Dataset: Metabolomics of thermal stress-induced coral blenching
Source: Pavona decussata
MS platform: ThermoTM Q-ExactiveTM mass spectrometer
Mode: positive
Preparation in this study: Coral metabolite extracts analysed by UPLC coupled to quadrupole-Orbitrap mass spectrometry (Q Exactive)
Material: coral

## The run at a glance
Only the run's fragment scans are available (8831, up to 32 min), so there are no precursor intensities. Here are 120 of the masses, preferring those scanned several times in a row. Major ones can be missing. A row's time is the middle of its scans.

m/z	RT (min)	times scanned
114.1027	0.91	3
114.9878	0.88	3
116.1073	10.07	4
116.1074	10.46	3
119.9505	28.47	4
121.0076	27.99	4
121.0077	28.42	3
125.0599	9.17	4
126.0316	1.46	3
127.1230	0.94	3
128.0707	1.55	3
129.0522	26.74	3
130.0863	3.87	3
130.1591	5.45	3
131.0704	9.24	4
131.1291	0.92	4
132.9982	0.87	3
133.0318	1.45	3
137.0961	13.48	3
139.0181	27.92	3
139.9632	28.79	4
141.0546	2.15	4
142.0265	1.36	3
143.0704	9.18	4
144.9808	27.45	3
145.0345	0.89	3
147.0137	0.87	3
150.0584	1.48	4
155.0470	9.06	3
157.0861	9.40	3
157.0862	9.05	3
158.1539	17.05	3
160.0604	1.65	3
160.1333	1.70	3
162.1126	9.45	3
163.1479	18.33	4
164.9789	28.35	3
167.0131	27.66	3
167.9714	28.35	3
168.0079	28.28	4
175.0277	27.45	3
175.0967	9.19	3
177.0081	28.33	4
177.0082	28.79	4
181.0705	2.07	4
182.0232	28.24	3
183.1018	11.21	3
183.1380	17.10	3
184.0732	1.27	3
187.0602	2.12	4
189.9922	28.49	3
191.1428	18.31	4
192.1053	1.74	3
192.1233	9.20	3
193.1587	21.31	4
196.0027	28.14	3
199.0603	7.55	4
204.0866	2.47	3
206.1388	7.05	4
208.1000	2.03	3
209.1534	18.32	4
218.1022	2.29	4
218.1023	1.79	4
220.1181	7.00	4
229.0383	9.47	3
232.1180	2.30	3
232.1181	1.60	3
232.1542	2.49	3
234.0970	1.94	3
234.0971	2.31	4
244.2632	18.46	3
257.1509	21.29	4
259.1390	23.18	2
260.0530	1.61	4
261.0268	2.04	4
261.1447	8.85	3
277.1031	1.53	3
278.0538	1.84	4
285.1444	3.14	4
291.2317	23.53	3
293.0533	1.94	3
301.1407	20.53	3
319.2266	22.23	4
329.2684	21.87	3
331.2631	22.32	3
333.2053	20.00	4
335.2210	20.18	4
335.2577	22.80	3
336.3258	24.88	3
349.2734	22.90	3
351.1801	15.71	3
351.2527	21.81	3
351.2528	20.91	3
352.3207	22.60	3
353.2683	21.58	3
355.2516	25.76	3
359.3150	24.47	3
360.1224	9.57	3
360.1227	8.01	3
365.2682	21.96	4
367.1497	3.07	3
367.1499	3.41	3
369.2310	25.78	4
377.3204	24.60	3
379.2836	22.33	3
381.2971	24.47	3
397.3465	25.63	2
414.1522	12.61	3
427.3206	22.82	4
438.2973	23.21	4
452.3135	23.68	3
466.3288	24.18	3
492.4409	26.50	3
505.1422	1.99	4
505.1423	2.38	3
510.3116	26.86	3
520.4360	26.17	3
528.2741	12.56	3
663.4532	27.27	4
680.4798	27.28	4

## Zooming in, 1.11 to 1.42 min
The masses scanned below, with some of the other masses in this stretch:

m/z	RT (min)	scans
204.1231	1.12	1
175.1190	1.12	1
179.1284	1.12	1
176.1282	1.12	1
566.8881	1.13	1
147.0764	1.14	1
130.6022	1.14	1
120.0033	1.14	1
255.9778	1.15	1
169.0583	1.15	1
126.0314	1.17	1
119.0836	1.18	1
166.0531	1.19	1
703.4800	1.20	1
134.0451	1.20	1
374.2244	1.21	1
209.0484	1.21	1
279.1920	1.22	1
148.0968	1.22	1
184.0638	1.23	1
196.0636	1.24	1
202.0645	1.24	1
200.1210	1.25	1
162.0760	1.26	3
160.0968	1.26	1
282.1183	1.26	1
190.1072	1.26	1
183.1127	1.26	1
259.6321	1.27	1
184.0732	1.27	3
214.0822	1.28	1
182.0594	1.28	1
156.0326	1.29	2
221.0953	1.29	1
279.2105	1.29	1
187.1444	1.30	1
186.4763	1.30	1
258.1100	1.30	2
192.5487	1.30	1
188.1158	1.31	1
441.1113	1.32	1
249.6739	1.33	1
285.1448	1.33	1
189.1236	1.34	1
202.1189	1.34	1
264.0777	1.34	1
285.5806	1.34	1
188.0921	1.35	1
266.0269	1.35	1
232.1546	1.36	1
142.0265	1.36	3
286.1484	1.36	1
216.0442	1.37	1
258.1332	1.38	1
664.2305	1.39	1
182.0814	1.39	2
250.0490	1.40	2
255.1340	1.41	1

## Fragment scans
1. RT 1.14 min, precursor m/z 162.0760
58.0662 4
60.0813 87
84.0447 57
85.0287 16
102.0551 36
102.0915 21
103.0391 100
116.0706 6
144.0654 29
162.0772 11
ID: Assigned ions: 103.0391 C4H7O3+, 102.0551 C4H8NO2+, 84.0447 C4H6NO+, 60.0813 C3H10N+. Ion formula C6H12NO4+; adduct and structure open. Estimated probability 1.00.
Candidates for C6H11NO4 [M+H]+, with the chance of each: 3-aminoadipic acid, NC(CCC(=O)O)CC(=O)O: 5%; Aminoadipate, NC(CCCC(=O)O)C(=O)O: 4%; 6-amino-4-hydroxy-6-oxohexanoic acid, NC(=O)CC(O)CCC(=O)O: 4%; something else: 87%

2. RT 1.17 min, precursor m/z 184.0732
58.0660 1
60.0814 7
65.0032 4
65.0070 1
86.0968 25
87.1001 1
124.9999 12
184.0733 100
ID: Phosphocholine, C[N+](C)(C)CCOP(=O)([O-])O; C5H15NO4P, [M]+. No standard was run. Estimated probability 0.94.
Candidates for C5H14NO4P [M]+, with the chance of each: Phosphocholine, C[N+](C)(C)CCOP(=O)([O-])O: 94%; something else: 6%

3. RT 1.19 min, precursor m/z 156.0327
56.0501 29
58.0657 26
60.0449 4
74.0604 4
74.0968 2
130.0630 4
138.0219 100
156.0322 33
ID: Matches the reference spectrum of Cysteinolic acid. Formula C3H9NO4S, ion [M+H]+, structure NC(CO)CS(=O)(=O)O.

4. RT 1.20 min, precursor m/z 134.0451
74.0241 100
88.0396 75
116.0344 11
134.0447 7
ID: Aspartic acid, NC(CC(=O)O)C(=O)O; C4H7NO4, [M+H]+. No standard was run. Estimated probability 0.97.
Candidates for C4H7NO4 [M+H]+, with the chance of each: Aspartic acid, NC(CC(=O)O)C(=O)O: 97%; something else: 3%

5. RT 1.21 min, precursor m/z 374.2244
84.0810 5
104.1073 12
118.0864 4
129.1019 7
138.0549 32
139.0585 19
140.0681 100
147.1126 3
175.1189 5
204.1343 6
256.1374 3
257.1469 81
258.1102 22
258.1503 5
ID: By mass alone: 138.0549 C7H8NO2+, 104.1073 C5H14NO+, 84.0810 C5H10N+. No confident formula. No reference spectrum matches.

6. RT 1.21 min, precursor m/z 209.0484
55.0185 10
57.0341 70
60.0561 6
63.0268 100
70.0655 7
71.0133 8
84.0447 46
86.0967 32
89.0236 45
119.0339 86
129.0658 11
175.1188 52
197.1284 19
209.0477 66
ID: By mass alone: 129.0658 C5H9N2O2+, 89.0236 C3H5O3+, 71.0133 C3H3O2+, 57.0341 C3H5O+, 55.0185 C3H3O+. No confident formula. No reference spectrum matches.

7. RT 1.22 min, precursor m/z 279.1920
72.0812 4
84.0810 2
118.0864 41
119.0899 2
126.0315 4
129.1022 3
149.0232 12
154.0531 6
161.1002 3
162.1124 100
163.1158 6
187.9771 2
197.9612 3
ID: Ion formula probably C12H27N2O5+. Estimated probability 0.78.

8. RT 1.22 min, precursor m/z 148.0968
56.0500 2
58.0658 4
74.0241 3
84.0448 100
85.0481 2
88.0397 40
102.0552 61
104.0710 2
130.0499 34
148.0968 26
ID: Ion formula C6H14NO3+; adduct and structure open. Estimated probability 1.00.

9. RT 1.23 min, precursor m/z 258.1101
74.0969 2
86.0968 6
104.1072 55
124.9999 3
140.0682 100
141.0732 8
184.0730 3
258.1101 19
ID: Fragments: 104.1072 C5H14NO+, 86.0968 C5H12N+. Ion formula C8H21NO6P+; adduct and structure open. Some main peaks are unassigned, so the spectrum may be mixed.

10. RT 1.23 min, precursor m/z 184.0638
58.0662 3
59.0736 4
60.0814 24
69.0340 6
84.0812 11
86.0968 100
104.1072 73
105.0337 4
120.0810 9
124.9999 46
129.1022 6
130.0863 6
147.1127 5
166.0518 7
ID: Neutral losses: SO3 to 104.1072. Likely choline sulfate, C[N+](C)(C)CCOS(=O)(=O)[O-] (C5H13NO4S, [M+H]+). Estimated probability 0.72.
Candidates for C5H13NO4S [M+H]+, with the chance of each: choline sulfate, C[N+](C)(C)CCOS(=O)(=O)[O-]: 72%; something else: 28%

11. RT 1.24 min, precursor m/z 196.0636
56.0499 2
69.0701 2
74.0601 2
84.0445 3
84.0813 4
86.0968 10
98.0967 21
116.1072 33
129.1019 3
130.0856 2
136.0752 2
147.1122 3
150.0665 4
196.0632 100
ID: Assigned product ions: 130.0856 C6H12NO2+, 116.1072 C6H14NO+, 98.0967 C6H12N+, 86.0968 C5H12N+, 84.0813 C5H10N+, 84.0445 C4H6NO+. Likely formula C6H13NO4S ([M+H]+, ion C6H14NO4S+). Estimated probability 0.86.

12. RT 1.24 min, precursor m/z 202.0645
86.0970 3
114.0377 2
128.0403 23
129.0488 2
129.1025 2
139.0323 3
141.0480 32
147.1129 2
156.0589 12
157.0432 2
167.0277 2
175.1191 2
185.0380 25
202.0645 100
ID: Neutral losses: NH3 to 185.0380, CH2O2 to 156.0589. Tentatively Ovothiol A, Cn1cnc(S)c1CC(N)C(=O)O (C7H11N3O2S, [M+H]+). Estimated probability 0.53.
Candidates for C7H11N3O2S [M+H]+, with the chance of each: Ovothiol A, Cn1cnc(S)c1CC(N)C(=O)O: 53%; Cn1cnc(CC(N)C(=O)O)c1S: 9%; Cn1c(CC(N)C(=O)O)c[nH]c1=S: 5%; something else: 33%

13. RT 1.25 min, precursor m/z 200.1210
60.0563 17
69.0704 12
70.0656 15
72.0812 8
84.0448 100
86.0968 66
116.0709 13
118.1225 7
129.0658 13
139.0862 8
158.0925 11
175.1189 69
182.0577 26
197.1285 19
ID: By mass alone: 86.0968 C5H12N+, 72.0812 C4H10N+, 70.0656 C4H8N+, 69.0704 C5H9+. No confident formula. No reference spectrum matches.

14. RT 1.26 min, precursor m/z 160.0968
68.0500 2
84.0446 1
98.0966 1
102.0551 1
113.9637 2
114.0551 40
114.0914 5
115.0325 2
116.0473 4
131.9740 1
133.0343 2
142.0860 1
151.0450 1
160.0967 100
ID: Likely formula C7H13NO3 ([M+H]+, ion C7H14NO3+). Estimated probability 0.94.

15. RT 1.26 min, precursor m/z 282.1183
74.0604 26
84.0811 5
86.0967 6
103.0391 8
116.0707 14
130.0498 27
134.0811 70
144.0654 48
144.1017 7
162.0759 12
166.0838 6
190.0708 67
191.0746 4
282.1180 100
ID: Ion formula probably C10H20NO8+. Estimated probability 0.51.

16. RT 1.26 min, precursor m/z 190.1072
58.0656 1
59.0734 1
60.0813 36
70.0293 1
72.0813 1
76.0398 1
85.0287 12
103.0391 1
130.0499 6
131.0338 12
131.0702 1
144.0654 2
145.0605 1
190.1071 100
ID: Fragment formulas: 131.0338 C5H7O4+, 130.0499 C5H8NO3+, 85.0287 C4H5O2+, 60.0813 C3H10N+. Ion formula C8H16NO4+; adduct and structure open. Estimated probability 1.00.

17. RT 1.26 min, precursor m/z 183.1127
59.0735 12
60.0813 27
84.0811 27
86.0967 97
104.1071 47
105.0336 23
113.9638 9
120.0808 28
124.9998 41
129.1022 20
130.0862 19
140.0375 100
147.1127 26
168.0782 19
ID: Fragment formulas: 129.1022 C6H13N2O+, 120.0808 C8H10N+, 105.0336 C7H5O+, 86.0967 C5H12N+, 84.0811 C5H10N+, 60.0813 C3H10N+. Likely formula C9H14N2O2 ([M+H]+, ion C9H15N2O2+). Estimated probability 0.78.

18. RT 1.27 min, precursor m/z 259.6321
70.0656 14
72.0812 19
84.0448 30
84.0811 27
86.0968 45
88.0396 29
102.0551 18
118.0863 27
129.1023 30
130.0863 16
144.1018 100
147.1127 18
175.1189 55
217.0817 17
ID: No confident formula. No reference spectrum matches.

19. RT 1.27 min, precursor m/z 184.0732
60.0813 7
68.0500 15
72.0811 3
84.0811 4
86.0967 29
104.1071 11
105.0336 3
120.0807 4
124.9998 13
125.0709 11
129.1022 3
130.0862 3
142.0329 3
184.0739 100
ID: Ion formula C5H15NO4P+; adduct and structure open. Estimated probability 0.99.

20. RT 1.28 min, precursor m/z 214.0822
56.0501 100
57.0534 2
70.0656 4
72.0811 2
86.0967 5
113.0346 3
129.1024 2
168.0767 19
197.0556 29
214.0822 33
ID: Likely formula C8H11N3O4 ([M+H]+, ion C8H12N3O4+). Estimated probability 0.99. Class: Carboxylic acids and derivatives.

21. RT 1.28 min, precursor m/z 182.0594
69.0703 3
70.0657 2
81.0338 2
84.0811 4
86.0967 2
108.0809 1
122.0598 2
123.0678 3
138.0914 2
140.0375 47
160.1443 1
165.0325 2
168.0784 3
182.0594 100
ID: Fragments: 165.0325 C4H9N2O3S+, 140.0375 C3H10NO3S+. Likely 2-[carbamimidoyl(methyl)amino]ethanesulfonic acid, CN(CCS(=O)(=O)O)C(=N)N (C4H11N3O3S, [M+H]+). Estimated probability 0.74.
Candidates for C4H11N3O3S [M+H]+, with the chance of each: 2-[carbamimidoyl(methyl)amino]ethanesulfonic acid, CN(CCS(=O)(=O)O)C(=N)N: 74%; something else: 26%

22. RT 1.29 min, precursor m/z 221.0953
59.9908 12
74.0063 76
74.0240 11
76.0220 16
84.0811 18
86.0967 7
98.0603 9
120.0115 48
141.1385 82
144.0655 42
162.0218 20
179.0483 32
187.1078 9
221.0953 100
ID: Neutral losses: H2S to 187.1078, C3H6 to 179.0483, C3H9N to 162.0218, SO3 to 141.1385. Ion formula probably C8H17N2O3S+. Estimated probability 0.59.

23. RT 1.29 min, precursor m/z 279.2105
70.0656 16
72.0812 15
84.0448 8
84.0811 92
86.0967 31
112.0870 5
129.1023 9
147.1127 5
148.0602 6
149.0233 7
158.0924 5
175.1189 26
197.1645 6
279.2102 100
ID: By mass alone: 147.1127 C6H15N2O2+, 86.0967 C5H12N+, 72.0812 C4H10N+, 70.0656 C4H8N+. No confident formula. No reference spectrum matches.

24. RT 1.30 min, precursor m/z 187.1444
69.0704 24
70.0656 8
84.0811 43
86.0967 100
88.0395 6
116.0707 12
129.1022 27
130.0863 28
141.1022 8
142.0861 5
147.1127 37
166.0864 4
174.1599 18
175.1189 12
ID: Likely formula C9H18N2O2 ([M+H]+, ion C9H19N2O2+). Estimated probability 0.76.

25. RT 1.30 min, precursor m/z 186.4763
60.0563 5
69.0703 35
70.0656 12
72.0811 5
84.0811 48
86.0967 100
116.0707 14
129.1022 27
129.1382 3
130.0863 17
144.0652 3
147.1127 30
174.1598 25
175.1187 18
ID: No confident formula. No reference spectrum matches.

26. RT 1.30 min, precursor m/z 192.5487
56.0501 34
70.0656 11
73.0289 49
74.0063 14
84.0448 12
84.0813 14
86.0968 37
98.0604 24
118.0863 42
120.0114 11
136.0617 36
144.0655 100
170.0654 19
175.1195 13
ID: No confident formula. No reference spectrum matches.

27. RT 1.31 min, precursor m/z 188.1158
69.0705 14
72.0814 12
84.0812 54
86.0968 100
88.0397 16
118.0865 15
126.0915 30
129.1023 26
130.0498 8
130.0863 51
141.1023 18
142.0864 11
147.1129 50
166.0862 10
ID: By mass alone: 147.1129 C6H15N2O2+, 130.0863 C6H12NO2+, 126.0915 C7H12NO+, 86.0968 C5H12N+, 84.0812 C5H10N+. No confident formula. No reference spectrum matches.

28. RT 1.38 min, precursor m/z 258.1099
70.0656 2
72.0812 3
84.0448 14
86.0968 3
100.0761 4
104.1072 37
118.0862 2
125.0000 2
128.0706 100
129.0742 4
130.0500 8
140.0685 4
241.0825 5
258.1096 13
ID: Ion formula C8H21NO6P+; adduct and structure open. Estimated probability 0.91.

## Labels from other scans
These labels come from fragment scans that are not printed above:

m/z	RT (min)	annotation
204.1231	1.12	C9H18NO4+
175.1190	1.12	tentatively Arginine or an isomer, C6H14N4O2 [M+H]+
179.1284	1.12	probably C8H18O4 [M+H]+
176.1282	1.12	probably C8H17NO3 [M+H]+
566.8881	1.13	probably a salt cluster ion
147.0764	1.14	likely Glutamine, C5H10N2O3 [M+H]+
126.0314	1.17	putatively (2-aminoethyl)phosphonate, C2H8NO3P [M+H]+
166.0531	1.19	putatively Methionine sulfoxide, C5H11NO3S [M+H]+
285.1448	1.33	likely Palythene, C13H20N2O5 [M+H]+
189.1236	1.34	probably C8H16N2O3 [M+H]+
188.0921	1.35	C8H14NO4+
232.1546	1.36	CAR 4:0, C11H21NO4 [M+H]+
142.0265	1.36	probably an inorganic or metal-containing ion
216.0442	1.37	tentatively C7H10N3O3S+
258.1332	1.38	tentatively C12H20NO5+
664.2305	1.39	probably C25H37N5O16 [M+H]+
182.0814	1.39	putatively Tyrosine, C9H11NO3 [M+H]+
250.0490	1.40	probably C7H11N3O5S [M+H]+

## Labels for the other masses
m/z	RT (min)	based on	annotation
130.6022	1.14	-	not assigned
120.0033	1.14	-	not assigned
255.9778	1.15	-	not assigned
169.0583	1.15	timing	probably [M+Na]+ of the molecule that gives 147.0764 (likely Glutamine)
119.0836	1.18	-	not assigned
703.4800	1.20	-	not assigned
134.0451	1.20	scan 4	Aspartic acid, C4H7NO4 [M+H]+
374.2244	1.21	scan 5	not assigned
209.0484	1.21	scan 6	not assigned
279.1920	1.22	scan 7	tentatively C12H27N2O5+
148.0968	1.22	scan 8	C6H14NO3+
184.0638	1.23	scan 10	likely choline sulfate, C5H13NO4S [M+H]+
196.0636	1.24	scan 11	probably C6H13NO4S [M+H]+
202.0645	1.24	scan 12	tentatively Ovothiol A, C7H11N3O2S [M+H]+
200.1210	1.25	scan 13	not assigned
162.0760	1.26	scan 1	C6H12NO4+
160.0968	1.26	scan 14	probably C7H13NO3 [M+H]+
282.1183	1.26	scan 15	tentatively C10H20NO8+
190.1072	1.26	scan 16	C8H16NO4+
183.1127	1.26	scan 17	probably C9H14N2O2 [M+H]+
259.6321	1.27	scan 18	not assigned
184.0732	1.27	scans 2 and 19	Phosphocholine, C5H15NO4P [M]+
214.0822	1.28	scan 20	probably C8H11N3O4 [M+H]+
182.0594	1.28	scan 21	likely 2-[carbamimidoyl(methyl)amino]ethanesulfonic acid, C4H11N3O3S [M+H]+
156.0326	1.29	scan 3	putatively Cysteinolic acid, C3H9NO4S [M+H]+
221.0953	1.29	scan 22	tentatively C8H17N2O3S+
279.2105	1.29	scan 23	not assigned
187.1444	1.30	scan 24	probably C9H18N2O2 [M+H]+
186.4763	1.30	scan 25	not assigned
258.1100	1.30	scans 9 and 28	probably C8H21NO6P+ (the spectrum may be mixed)
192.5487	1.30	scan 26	not assigned
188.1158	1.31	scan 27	not assigned
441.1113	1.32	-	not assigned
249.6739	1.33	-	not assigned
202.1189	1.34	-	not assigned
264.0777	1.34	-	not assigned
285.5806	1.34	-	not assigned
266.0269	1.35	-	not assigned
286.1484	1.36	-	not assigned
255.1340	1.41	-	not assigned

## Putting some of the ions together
- At 1.14 min, 2 masses probably come from one molecule, likely Glutamine (C5H10N2O3): 147.0764 [M+H]+ and 169.0583 [M+Na]+.